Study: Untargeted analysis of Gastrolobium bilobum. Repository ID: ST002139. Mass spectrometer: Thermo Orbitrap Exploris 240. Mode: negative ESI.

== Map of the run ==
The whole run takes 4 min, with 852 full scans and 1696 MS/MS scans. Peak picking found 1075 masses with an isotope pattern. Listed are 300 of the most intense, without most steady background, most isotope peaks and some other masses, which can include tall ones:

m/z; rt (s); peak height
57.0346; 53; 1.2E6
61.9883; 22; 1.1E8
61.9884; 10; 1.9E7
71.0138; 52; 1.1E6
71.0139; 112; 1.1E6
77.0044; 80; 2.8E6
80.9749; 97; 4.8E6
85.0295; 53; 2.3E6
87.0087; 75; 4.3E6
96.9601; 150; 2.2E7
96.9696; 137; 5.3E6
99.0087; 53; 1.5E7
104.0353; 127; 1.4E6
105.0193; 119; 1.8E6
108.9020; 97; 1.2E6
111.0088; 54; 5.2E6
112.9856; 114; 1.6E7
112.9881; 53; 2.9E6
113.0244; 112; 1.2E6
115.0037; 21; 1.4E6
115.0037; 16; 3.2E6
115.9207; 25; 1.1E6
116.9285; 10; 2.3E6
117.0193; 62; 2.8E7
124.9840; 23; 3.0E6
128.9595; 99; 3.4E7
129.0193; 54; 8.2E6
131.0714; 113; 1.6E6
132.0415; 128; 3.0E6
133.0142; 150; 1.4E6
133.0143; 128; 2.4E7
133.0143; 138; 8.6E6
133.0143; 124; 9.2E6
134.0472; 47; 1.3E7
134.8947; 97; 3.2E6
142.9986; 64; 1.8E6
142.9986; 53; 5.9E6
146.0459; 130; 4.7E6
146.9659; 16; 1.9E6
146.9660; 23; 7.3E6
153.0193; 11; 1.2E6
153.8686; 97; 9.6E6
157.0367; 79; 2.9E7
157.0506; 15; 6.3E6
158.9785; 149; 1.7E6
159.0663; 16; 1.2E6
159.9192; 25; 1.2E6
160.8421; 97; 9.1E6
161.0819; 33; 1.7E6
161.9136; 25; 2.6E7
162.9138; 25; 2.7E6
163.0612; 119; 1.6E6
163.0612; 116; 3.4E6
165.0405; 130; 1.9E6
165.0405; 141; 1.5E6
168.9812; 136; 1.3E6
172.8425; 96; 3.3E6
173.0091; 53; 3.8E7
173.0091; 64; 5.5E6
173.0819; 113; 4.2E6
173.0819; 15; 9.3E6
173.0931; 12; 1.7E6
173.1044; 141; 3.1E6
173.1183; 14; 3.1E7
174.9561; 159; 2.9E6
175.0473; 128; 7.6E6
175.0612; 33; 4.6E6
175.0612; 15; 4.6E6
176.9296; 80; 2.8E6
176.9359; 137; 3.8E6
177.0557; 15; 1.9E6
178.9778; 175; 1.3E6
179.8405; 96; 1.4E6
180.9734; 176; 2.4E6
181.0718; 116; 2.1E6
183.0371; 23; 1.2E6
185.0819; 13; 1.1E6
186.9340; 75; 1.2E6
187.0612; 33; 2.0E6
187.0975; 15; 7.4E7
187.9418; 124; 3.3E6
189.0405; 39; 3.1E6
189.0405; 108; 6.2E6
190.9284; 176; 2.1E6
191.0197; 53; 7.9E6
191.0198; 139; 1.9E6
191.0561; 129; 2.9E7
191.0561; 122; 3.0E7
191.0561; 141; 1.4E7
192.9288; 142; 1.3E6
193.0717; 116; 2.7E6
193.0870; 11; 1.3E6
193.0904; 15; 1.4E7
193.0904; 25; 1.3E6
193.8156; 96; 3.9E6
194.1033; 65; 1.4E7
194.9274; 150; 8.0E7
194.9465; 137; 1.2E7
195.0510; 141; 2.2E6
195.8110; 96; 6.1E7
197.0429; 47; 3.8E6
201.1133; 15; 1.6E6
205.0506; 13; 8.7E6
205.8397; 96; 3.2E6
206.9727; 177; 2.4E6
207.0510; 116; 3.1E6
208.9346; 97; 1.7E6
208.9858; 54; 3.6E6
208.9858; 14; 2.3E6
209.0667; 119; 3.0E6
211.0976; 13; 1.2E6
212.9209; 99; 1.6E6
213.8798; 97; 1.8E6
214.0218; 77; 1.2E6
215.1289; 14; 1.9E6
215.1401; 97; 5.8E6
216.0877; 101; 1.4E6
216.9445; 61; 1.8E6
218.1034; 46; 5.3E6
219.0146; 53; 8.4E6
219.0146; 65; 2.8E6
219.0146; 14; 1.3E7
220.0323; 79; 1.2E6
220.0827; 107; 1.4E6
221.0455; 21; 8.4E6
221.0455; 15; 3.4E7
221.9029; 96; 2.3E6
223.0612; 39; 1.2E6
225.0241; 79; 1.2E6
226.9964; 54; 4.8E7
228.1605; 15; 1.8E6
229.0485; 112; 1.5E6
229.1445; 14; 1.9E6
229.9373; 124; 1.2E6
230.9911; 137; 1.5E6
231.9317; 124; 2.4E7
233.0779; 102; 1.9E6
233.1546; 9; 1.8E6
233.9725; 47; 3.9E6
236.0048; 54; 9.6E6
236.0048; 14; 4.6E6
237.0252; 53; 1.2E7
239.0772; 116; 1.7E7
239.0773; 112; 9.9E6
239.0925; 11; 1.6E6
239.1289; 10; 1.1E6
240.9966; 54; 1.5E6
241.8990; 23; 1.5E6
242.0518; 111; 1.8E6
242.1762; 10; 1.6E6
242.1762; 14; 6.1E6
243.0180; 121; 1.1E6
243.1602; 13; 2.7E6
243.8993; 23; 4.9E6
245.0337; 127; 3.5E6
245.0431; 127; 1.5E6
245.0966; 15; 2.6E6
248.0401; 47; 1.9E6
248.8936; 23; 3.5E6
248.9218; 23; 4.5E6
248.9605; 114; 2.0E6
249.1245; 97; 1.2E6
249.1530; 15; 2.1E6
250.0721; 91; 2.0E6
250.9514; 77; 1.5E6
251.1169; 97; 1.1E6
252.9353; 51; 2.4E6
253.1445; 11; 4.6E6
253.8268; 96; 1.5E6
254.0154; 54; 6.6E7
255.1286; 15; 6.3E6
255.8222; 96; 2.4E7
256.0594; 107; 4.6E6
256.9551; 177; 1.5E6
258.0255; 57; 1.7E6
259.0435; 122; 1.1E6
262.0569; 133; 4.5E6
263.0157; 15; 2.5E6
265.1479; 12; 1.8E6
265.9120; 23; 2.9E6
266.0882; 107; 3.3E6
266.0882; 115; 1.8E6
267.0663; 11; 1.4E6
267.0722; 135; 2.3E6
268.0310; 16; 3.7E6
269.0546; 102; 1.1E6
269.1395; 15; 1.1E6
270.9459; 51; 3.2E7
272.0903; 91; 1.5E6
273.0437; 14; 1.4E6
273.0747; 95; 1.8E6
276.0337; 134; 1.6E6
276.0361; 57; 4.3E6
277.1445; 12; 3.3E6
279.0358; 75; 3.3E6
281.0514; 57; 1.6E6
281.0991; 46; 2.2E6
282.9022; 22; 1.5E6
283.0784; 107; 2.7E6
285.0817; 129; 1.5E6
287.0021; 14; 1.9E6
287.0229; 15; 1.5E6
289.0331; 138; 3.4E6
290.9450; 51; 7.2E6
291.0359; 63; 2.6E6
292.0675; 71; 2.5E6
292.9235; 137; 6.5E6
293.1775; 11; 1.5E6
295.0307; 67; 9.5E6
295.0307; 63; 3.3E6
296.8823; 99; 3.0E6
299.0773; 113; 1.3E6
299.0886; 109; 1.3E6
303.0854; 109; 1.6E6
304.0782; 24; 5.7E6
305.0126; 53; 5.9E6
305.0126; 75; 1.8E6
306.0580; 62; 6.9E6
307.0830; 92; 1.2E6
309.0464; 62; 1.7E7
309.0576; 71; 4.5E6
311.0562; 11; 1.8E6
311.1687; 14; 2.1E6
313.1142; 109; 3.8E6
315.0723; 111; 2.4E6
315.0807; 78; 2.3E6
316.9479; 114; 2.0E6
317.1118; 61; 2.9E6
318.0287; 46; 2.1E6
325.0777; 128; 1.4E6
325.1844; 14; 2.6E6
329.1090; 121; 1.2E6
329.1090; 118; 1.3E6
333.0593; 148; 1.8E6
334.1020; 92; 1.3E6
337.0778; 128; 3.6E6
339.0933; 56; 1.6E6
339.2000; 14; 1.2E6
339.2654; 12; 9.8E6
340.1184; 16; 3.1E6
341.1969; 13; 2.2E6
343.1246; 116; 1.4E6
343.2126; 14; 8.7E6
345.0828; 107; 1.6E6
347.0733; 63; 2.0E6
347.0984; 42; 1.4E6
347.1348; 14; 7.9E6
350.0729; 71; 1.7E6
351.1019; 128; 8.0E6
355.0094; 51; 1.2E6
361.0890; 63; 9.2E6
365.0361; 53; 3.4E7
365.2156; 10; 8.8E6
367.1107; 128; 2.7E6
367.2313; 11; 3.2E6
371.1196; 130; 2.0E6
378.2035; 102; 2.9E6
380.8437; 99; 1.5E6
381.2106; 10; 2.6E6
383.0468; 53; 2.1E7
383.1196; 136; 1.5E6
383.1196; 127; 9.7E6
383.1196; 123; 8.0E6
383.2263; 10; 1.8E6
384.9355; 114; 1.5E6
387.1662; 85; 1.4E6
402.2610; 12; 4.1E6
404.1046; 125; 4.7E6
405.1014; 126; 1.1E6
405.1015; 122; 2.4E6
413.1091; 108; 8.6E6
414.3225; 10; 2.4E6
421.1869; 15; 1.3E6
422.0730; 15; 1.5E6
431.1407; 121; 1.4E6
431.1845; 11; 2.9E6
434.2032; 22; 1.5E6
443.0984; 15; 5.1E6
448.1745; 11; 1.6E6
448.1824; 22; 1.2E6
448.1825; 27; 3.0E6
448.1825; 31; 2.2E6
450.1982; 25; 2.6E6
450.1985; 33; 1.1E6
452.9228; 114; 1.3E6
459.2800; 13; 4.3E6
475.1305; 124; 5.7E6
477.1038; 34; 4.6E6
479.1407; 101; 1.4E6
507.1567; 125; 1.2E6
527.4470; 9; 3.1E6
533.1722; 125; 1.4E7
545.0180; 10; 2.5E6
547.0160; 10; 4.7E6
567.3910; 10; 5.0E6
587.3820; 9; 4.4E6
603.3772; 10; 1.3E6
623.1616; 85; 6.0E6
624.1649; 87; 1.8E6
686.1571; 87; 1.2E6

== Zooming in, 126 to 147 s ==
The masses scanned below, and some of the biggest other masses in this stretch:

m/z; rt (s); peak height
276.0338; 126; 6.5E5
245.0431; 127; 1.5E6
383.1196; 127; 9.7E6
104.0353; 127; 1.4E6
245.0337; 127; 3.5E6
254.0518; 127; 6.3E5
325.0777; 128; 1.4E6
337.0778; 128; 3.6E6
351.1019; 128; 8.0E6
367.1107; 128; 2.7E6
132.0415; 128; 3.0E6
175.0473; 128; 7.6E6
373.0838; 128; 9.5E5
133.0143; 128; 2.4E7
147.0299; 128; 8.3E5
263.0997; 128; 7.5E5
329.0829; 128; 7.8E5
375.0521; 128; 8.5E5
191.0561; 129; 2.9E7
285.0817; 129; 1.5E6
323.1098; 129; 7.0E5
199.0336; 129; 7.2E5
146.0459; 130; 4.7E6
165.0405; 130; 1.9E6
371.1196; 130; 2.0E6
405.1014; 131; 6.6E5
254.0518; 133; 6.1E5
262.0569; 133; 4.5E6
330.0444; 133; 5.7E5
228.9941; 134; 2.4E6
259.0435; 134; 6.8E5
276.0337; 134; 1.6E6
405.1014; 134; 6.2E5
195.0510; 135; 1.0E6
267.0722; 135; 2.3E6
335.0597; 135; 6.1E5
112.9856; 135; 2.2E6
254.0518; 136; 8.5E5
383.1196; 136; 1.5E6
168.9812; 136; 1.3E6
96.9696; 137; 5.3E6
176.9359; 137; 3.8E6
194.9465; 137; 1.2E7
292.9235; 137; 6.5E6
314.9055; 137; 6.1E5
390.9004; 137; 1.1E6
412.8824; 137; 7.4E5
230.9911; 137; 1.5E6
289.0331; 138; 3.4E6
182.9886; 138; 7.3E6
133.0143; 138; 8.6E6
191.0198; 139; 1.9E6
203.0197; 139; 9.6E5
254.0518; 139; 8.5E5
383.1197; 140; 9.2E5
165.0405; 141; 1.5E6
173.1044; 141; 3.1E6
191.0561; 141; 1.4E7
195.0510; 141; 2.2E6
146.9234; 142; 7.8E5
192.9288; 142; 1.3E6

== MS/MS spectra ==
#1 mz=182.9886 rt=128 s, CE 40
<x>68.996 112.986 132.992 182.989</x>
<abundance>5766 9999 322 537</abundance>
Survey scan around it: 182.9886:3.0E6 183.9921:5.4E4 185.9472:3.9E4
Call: The ion is C3HF6O2-.
Annotated peaks:
m/z 182.989 precursor
m/z 112.986 C2F3O2- loss of CHF3
m/z 68.996 CF3-

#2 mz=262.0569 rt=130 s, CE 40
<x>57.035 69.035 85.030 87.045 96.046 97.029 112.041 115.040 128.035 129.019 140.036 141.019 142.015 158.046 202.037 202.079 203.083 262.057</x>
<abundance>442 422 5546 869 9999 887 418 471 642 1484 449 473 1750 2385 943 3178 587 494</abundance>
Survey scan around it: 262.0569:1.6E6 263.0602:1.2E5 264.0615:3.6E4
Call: The ion is C9H12NO8-.
Annotated peaks:
m/z 262.057 precursor
m/z 158.046 C6H8NO4-
m/z 142.015 C5H4NO4-
m/z 141.019 C6H5O4-
m/z 140.036 C6H6NO3-
m/z 129.019 C5H5O4-
m/z 128.035 C5H6NO3-
m/z 115.040 C5H7O3-
m/z 112.041 C5H6NO2-
m/z 97.029 C5H5O2-
m/z 96.046 C5H6NO-
m/z 87.045 C4H7O2-
m/z 85.030 C4H5O2-
m/z 69.035 C4H5O-
m/z 57.035 C3H5O-

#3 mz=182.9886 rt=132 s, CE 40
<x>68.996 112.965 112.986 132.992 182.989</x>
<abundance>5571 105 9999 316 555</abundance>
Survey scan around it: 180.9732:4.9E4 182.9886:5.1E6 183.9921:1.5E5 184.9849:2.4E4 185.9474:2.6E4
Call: The ion is C3HF6O2-.
Annotated peaks:
m/z 182.989 precursor
m/z 112.986 C2F3O2- loss of CHF3
m/z 68.996 CF3-

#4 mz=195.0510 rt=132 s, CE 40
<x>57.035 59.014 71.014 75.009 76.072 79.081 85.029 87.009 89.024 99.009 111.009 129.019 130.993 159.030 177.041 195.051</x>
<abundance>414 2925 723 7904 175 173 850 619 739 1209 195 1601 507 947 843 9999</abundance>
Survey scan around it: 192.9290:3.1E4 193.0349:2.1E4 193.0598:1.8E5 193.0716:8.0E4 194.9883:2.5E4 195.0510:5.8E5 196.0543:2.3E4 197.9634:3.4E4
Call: C6H12O7, [M-H]-: Gluconic acid or an isomer (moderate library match). O=C(O)C(O)C(O)C(O)C(O)CO.
Annotated peaks:
m/z 195.051 precursor
m/z 177.041 C6H9O6- loss of H2O
m/z 159.030 C6H7O5- loss of 2 H2O
m/z 129.019 C5H5O4-
m/z 99.009 C4H3O3-
m/z 89.024 C3H5O3-
m/z 87.009 C3H3O3-
m/z 85.029 C4H5O2-
m/z 75.009 C2H3O3-
m/z 71.014 C3H3O2-
m/z 59.014 C2H3O2-
m/z 57.035 C3H5O-

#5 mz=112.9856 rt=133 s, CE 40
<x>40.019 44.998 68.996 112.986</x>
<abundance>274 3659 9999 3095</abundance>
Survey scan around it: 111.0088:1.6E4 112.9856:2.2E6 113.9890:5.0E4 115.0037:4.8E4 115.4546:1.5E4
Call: The ion is C2F3O2-. Likely class: Carboxylic acids and derivatives. Possibly formed in the source.
Annotated peaks:
m/z 112.986 precursor
m/z 68.996 CF3- loss of CO2

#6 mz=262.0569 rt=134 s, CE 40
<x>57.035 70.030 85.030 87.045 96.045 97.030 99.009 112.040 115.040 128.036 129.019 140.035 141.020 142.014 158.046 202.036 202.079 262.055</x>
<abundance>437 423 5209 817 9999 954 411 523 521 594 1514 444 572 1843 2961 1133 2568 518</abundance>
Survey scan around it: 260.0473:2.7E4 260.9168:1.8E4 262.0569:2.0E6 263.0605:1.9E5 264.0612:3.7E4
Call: The ion is C9H12NO8-.
Annotated peaks:
m/z 262.055 precursor
m/z 202.036 C7H8NO6- loss of C2H4O2
m/z 158.046 C6H8NO4-
m/z 142.014 C5H4NO4-
m/z 141.020 C6H5O4-
m/z 140.035 C6H6NO3-
m/z 129.019 C5H5O4-
m/z 128.036 C5H6NO3-
m/z 115.040 C5H7O3-
m/z 112.040 C5H6NO2-
m/z 99.009 C4H3O3-
m/z 97.030 C5H5O2-
m/z 96.045 C5H6NO-
m/z 87.045 C4H7O2-
m/z 85.030 C4H5O2-
m/z 70.030 C3H4NO-
m/z 57.035 C3H5O-

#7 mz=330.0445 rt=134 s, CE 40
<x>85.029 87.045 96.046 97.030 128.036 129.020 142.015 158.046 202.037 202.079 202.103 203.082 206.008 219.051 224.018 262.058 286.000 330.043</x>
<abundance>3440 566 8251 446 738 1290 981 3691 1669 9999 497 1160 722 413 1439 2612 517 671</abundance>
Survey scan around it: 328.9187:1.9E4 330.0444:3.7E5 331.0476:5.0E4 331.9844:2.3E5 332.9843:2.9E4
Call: Ion C10H13NNaO10-, likely [M-H+HCOONa]- of C9H13NO8; structure open. Another ion of the same compound would help confirm this.
Annotated peaks:
m/z 330.043 precursor
m/z 224.018 C7H7NNaO6-
m/z 219.051 C8H11O7-
m/z 206.008 C7H5NNaO5-
m/z 158.046 C6H8NO4-
m/z 142.015 C5H4NO4-
m/z 129.020 C5H5O4-
m/z 128.036 C5H6NO3-
m/z 97.030 C5H5O2-
m/z 96.046 C5H6NO-
m/z 87.045 C4H7O2-
m/z 85.029 C4H5O2-

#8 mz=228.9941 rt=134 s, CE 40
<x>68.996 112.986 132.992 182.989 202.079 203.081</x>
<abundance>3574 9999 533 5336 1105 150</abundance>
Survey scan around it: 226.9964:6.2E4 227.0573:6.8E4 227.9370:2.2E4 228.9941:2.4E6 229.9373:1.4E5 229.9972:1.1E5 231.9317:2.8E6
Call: The ion is C4H3F6O4-.
Annotated peaks:
m/z 182.989 C3HF6O2- loss of CH2O2
m/z 132.992 C2HF4O2- loss of C2H2F2O2
m/z 112.986 C2F3O2-
m/z 68.996 CF3-

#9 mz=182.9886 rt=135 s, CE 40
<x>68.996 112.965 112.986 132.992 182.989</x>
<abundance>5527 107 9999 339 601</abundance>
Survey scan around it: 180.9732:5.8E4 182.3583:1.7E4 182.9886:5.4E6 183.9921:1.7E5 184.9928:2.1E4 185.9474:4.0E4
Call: The ion is C3HF6O2-.
Annotated peaks:
m/z 182.989 precursor
m/z 112.986 C2F3O2- loss of CHF3
m/z 68.996 CF3-

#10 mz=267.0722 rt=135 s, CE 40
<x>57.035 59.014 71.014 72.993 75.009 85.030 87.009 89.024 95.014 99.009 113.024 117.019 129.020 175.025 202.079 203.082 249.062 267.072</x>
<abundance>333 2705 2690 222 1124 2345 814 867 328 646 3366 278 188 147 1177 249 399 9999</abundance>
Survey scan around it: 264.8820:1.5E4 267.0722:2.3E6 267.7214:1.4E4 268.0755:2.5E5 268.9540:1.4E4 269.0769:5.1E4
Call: The ion is C9H15O9-.
Annotated peaks:
m/z 267.072 precursor
m/z 249.062 C9H13O8- loss of H2O
m/z 175.025 C6H7O6- loss of C3H8O3
m/z 129.020 C5H5O4-
m/z 117.019 C4H5O4-
m/z 113.024 C5H5O3-
m/z 99.009 C4H3O3-
m/z 95.014 C5H3O2-
m/z 89.024 C3H5O3-
m/z 87.009 C3H3O3-
m/z 85.030 C4H5O2-
m/z 75.009 C2H3O3-
m/z 72.993 C2HO3-
m/z 71.014 C3H3O2-
m/z 59.014 C2H3O2-
m/z 57.035 C3H5O-

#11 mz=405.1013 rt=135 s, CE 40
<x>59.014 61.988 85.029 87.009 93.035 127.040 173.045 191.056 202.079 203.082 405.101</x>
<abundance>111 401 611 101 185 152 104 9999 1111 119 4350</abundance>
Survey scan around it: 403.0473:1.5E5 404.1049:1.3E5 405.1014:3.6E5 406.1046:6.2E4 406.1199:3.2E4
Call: The ion is C14H22NaO12-. Another ion of the same compound would help confirm this.
Annotated peaks:
m/z 405.101 precursor
m/z 191.056 C7H11O6-
m/z 85.029 C4H5O2-

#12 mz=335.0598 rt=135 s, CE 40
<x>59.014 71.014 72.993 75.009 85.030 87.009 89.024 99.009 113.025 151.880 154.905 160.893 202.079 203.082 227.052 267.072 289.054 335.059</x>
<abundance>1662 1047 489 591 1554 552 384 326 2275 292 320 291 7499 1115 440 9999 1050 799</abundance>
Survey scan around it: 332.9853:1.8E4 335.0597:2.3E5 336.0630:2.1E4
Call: The ion is C10H16NaO11-. Another ion of the same compound would help confirm this.
Annotated peaks:
m/z 335.059 precursor
m/z 289.054 C9H14NaO9- loss of CH2O2
m/z 267.072 C9H15O9- loss of CHNaO2
m/z 113.025 C5H5O3-
m/z 87.009 C3H3O3-
m/z 85.030 C4H5O2-
m/z 75.009 C2H3O3-
m/z 72.993 C2HO3-
m/z 71.014 C3H3O2-
m/z 59.014 C2H3O2-

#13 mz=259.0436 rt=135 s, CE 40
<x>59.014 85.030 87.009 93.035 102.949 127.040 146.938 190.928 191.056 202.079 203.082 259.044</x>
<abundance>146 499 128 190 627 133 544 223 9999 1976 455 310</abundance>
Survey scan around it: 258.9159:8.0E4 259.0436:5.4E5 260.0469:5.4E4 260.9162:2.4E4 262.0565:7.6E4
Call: Likely Quinic acid, O=C(O)C1(O)CC(O)C(O)C(O)C1 (C7H12O6, [M-H+HCOONa]-). Another ion of the same compound would help confirm this.
Annotated peaks:
m/z 259.044 precursor
m/z 191.056 C7H11O6- quinate
m/z 85.030 C4H5O2-

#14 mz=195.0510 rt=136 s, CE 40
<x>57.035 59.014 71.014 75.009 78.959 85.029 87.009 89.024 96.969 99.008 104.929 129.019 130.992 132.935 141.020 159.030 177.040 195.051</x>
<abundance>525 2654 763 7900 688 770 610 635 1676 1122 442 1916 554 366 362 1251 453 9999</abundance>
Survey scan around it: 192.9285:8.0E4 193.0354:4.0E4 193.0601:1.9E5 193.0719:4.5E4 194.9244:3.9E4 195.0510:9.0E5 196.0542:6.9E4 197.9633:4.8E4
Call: Level 3: C6H12O7 | [M-H]- | Gluconic acid or isomer | O=C(O)C(O)C(O)C(O)C(O)CO.
Annotated peaks:
m/z 195.051 precursor
m/z 177.040 C6H9O6- loss of H2O
m/z 159.030 C6H7O5- loss of 2 H2O
m/z 129.019 C5H5O4-
m/z 99.008 C4H3O3-
m/z 89.024 C3H5O3-
m/z 87.009 C3H3O3-
m/z 85.029 C4H5O2-
m/z 75.009 C2H3O3-
m/z 71.014 C3H3O2-
m/z 59.014 C2H3O2-
m/z 57.035 C3H5O-

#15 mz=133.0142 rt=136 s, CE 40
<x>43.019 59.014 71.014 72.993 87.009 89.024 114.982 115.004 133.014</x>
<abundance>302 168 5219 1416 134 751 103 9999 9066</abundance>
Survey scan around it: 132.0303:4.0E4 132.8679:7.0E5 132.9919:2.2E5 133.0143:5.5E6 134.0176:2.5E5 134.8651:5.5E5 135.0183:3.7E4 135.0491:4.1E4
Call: [M-H]- of Malic acid (C4H6O5); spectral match. O=C(O)CC(O)C(=O)O.
Annotated peaks:
m/z 133.014 precursor
m/z 115.004 C4H3O4- loss of H2O
m/z 89.024 C3H5O3- loss of CO2
m/z 87.009 C3H3O3- loss of CH2O2
m/z 72.993 C2HO3- loss of C2H4O2
m/z 71.014 C3H3O2- loss of CH2O3
m/z 59.014 C2H3O2- acetate or sugar cross-ring ion
m/z 43.019 C2H3O- loss of C2H2O4

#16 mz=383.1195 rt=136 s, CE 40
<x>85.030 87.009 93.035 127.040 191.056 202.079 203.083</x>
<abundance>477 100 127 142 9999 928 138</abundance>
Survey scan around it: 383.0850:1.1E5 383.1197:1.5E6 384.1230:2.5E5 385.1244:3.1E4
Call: The ion is C14H23O12-.
Annotated peaks:
m/z 191.056 C7H11O6-
m/z 85.030 C4H5O2-

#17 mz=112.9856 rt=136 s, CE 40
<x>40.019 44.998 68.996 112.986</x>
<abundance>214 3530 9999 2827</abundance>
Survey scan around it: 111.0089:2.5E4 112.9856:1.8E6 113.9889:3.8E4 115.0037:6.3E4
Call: The ion is C2F3O2-. Likely class: Carboxylic acids and derivatives. Possibly formed in the source.
Annotated peaks:
m/z 112.986 precursor
m/z 68.996 CF3- loss of CO2

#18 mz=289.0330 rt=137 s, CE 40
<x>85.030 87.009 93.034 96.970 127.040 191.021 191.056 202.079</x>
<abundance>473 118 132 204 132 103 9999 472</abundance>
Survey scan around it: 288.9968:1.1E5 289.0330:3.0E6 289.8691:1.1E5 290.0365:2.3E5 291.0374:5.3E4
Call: Ion C7H14O10P-, likely [M-H]- of C7H15O10P; structure open.
Structure candidates for C7H15O10P [M-H]-, most likely first:
14% O=C(O)C(O)CC(O)C(O)C(O)COP(=O)(O)O (in silico)
7% CC(O)(C(=O)O)C(O)C(O)C(O)COP(=O)(O)O (in silico)
79% something else
Annotated peaks:
m/z 191.056 C7H11O6- loss of H3PO4
m/z 85.030 C4H5O2-

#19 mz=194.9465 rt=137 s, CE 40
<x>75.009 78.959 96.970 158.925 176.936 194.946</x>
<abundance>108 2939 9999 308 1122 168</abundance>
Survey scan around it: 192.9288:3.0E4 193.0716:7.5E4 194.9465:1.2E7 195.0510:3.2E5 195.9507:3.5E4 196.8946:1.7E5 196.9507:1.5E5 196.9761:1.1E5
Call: Likely inorganic or metal-containing ion.

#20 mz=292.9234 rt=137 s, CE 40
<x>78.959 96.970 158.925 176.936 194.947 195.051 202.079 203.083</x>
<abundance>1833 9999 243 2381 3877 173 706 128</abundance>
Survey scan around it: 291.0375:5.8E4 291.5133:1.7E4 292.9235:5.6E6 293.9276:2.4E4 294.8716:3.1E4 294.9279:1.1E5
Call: Likely inorganic or metal-containing ion.

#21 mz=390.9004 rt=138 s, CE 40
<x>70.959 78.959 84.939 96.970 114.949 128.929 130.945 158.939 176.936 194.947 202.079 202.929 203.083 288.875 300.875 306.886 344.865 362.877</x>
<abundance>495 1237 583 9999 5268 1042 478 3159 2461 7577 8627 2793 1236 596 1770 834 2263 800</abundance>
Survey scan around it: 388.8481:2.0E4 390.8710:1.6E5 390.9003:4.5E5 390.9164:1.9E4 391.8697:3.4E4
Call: Likely inorganic or metal-containing ion.

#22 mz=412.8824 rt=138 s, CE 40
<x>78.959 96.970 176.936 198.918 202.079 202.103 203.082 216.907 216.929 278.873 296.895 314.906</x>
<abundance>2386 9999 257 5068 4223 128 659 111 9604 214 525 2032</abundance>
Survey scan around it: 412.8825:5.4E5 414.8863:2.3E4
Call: Likely inorganic or metal-containing ion.

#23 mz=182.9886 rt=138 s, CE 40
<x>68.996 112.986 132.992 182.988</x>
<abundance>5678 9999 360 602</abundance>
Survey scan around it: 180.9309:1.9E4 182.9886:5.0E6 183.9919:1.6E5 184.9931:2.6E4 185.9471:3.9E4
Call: The ion is C3HF6O2-.
Annotated peaks:
m/z 182.988 precursor
m/z 112.986 C2F3O2- loss of CHF3
m/z 68.996 CF3-

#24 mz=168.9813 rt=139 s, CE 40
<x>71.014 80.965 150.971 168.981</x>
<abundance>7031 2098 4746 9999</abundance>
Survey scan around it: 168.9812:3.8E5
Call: Likely 3-sulfolactic acid, O=C(O)C(O)CS(=O)(=O)O (C3H6O6S, [M-H]-).
Structure candidates for C3H6O6S [M-H]-, most likely first:
77% 3-sulfolactic acid, O=C(O)C(O)CS(=O)(=O)O
23% something else
Annotated peaks:
m/z 168.981 precursor
m/z 150.971 C3H3O5S- loss of H2O
m/z 80.965 HO3S- loss of C3H4O3
m/z 71.014 C3H3O2- loss of H2O4S

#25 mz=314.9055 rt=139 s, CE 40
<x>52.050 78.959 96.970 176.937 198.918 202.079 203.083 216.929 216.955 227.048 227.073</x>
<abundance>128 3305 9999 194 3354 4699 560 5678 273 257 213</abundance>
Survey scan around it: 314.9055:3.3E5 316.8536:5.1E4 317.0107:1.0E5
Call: Likely inorganic or metal-containing ion.

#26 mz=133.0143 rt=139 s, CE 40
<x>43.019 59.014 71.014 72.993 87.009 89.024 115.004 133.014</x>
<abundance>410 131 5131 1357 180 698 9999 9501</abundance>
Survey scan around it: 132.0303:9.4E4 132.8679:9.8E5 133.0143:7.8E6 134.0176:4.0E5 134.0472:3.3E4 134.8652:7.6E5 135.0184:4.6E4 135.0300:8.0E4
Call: Neutral formula C4H6O5 ([M-H]-); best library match Malic acid, SMILES O=C(O)CC(O)C(=O)O.
Annotated peaks:
m/z 133.014 precursor
m/z 115.004 C4H3O4- loss of H2O
m/z 89.024 C3H5O3- loss of CO2
m/z 87.009 C3H3O3- loss of CH2O2
m/z 72.993 C2HO3- loss of C2H4O2
m/z 71.014 C3H3O2- loss of CH2O3
m/z 59.014 C2H3O2- acetate or sugar cross-ring ion
m/z 43.019 C2H3O- loss of C2H2O4

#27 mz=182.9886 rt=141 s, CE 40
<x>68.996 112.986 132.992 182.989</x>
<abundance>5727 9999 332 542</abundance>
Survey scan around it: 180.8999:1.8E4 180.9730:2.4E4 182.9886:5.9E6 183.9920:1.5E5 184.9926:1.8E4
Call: Tentative composition C3HF6O2-.
Annotated peaks:
m/z 182.989 precursor
m/z 112.986 C2F3O2- loss of CHF3
m/z 68.996 CF3-

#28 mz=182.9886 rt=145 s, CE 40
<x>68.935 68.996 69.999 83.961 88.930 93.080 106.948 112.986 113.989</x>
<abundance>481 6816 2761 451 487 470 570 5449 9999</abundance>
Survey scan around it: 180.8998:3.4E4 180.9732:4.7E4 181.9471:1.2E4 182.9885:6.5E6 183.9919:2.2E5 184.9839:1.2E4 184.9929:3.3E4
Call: Tentative composition C3HF6O2-. Some main peaks are unassigned, so the spectrum may be mixed.

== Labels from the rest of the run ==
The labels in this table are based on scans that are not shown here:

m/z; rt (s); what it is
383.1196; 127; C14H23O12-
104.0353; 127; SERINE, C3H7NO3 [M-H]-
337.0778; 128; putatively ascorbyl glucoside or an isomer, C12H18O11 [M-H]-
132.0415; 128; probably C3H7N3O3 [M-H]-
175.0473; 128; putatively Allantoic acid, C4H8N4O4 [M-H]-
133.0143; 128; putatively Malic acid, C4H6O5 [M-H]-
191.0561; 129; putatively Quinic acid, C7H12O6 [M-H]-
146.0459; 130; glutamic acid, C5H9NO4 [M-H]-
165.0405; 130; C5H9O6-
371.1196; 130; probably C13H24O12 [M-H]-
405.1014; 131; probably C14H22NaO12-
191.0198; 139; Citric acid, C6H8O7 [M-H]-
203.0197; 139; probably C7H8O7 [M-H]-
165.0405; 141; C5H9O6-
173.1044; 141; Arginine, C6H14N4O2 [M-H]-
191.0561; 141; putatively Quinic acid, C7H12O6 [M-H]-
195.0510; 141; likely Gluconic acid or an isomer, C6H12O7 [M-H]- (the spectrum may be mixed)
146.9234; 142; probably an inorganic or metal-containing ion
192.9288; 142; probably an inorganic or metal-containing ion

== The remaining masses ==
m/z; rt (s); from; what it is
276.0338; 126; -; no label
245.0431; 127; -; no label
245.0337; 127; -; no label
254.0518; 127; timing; probably [M+NO3]- of the molecule that gives 191.0561 (putatively Quinic acid)
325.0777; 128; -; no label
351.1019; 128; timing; probably [2M-H]- of the molecule that gives 175.0473 (putatively Allantoic acid)
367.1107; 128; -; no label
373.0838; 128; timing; probably [2M+Na-2H]- of the molecule that gives 175.0473 (putatively Allantoic acid)
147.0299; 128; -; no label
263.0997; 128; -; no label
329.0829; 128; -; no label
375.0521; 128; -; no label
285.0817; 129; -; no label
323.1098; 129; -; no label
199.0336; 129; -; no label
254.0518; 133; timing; probably [M+NO3]- of the molecule that gives 259.0435 (likely Quinic acid)
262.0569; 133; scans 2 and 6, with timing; probably [M-H]- of the molecule that gives 330.0444 (C9H13NO8)
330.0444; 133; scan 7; probably C9H13NO8 [M-H+HCOONa]-
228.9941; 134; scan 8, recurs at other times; C4H3F6O4- (perhaps background, or a peak's tail)
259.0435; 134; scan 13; likely Quinic acid, C7H12O6 [M-H+HCOONa]-
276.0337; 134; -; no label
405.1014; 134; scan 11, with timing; probably [2M+Na-2H]- of the molecule that gives 259.0435 (likely Quinic acid)
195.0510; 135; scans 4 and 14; tentatively Gluconic acid or an isomer, C6H12O7 [M-H]-
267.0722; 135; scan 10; C9H15O9-
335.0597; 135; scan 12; probably C10H16NaO11-
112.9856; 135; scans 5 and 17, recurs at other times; C2F3O2- (perhaps background, or a peak's tail)
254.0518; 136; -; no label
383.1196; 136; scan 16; C14H23O12-
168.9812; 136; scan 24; likely 3-sulfolactic acid, C3H6O6S [M-H]-
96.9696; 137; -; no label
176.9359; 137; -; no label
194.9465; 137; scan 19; probably an inorganic or metal-containing ion
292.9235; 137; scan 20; probably an inorganic or metal-containing ion
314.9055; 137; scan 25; probably an inorganic or metal-containing ion
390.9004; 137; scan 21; probably an inorganic or metal-containing ion
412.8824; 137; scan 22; probably an inorganic or metal-containing ion
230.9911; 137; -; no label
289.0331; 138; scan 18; probably C7H15O10P [M-H]-
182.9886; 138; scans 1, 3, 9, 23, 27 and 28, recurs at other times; C3HF6O2- (perhaps background, or a peak's tail)
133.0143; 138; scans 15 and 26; putatively Malic acid, C4H6O5 [M-H]-
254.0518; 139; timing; probably [M+NO3]- of the molecule that gives 191.0561 (putatively Quinic acid)
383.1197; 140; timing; probably [2M-H]- of the molecule that gives 191.0561 (putatively Quinic acid)

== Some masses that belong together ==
- At 128 s, 3 masses probably come from one molecule, putatively Allantoic acid (C4H8N4O4): 175.0473 [M-H]-, 351.1019 [2M-H]- and 373.0838 [2M+Na-2H]-.
- At 129 s, 2 masses probably come from one molecule, putatively Quinic acid (C7H12O6): 191.0561 [M-H]- and 254.0518 [M+NO3]-.
- At 133 s, 2 masses probably come from one molecule, C9H13NO8: 330.0444 [M-H+HCOONa]- and 262.0569 [M-H]-.
- At 134 s, 3 masses probably come from one molecule, likely Quinic acid (C7H12O6): 259.0435 [M-H+HCOONa]-, 254.0518 [M+NO3]- and 405.1014 [2M+Na-2H]-.
- At 141 s, 3 masses probably come from one molecule, putatively Quinic acid (C7H12O6): 191.0561 [M-H]-, 254.0518 [M+NO3]- and 383.1197 [2M-H]-.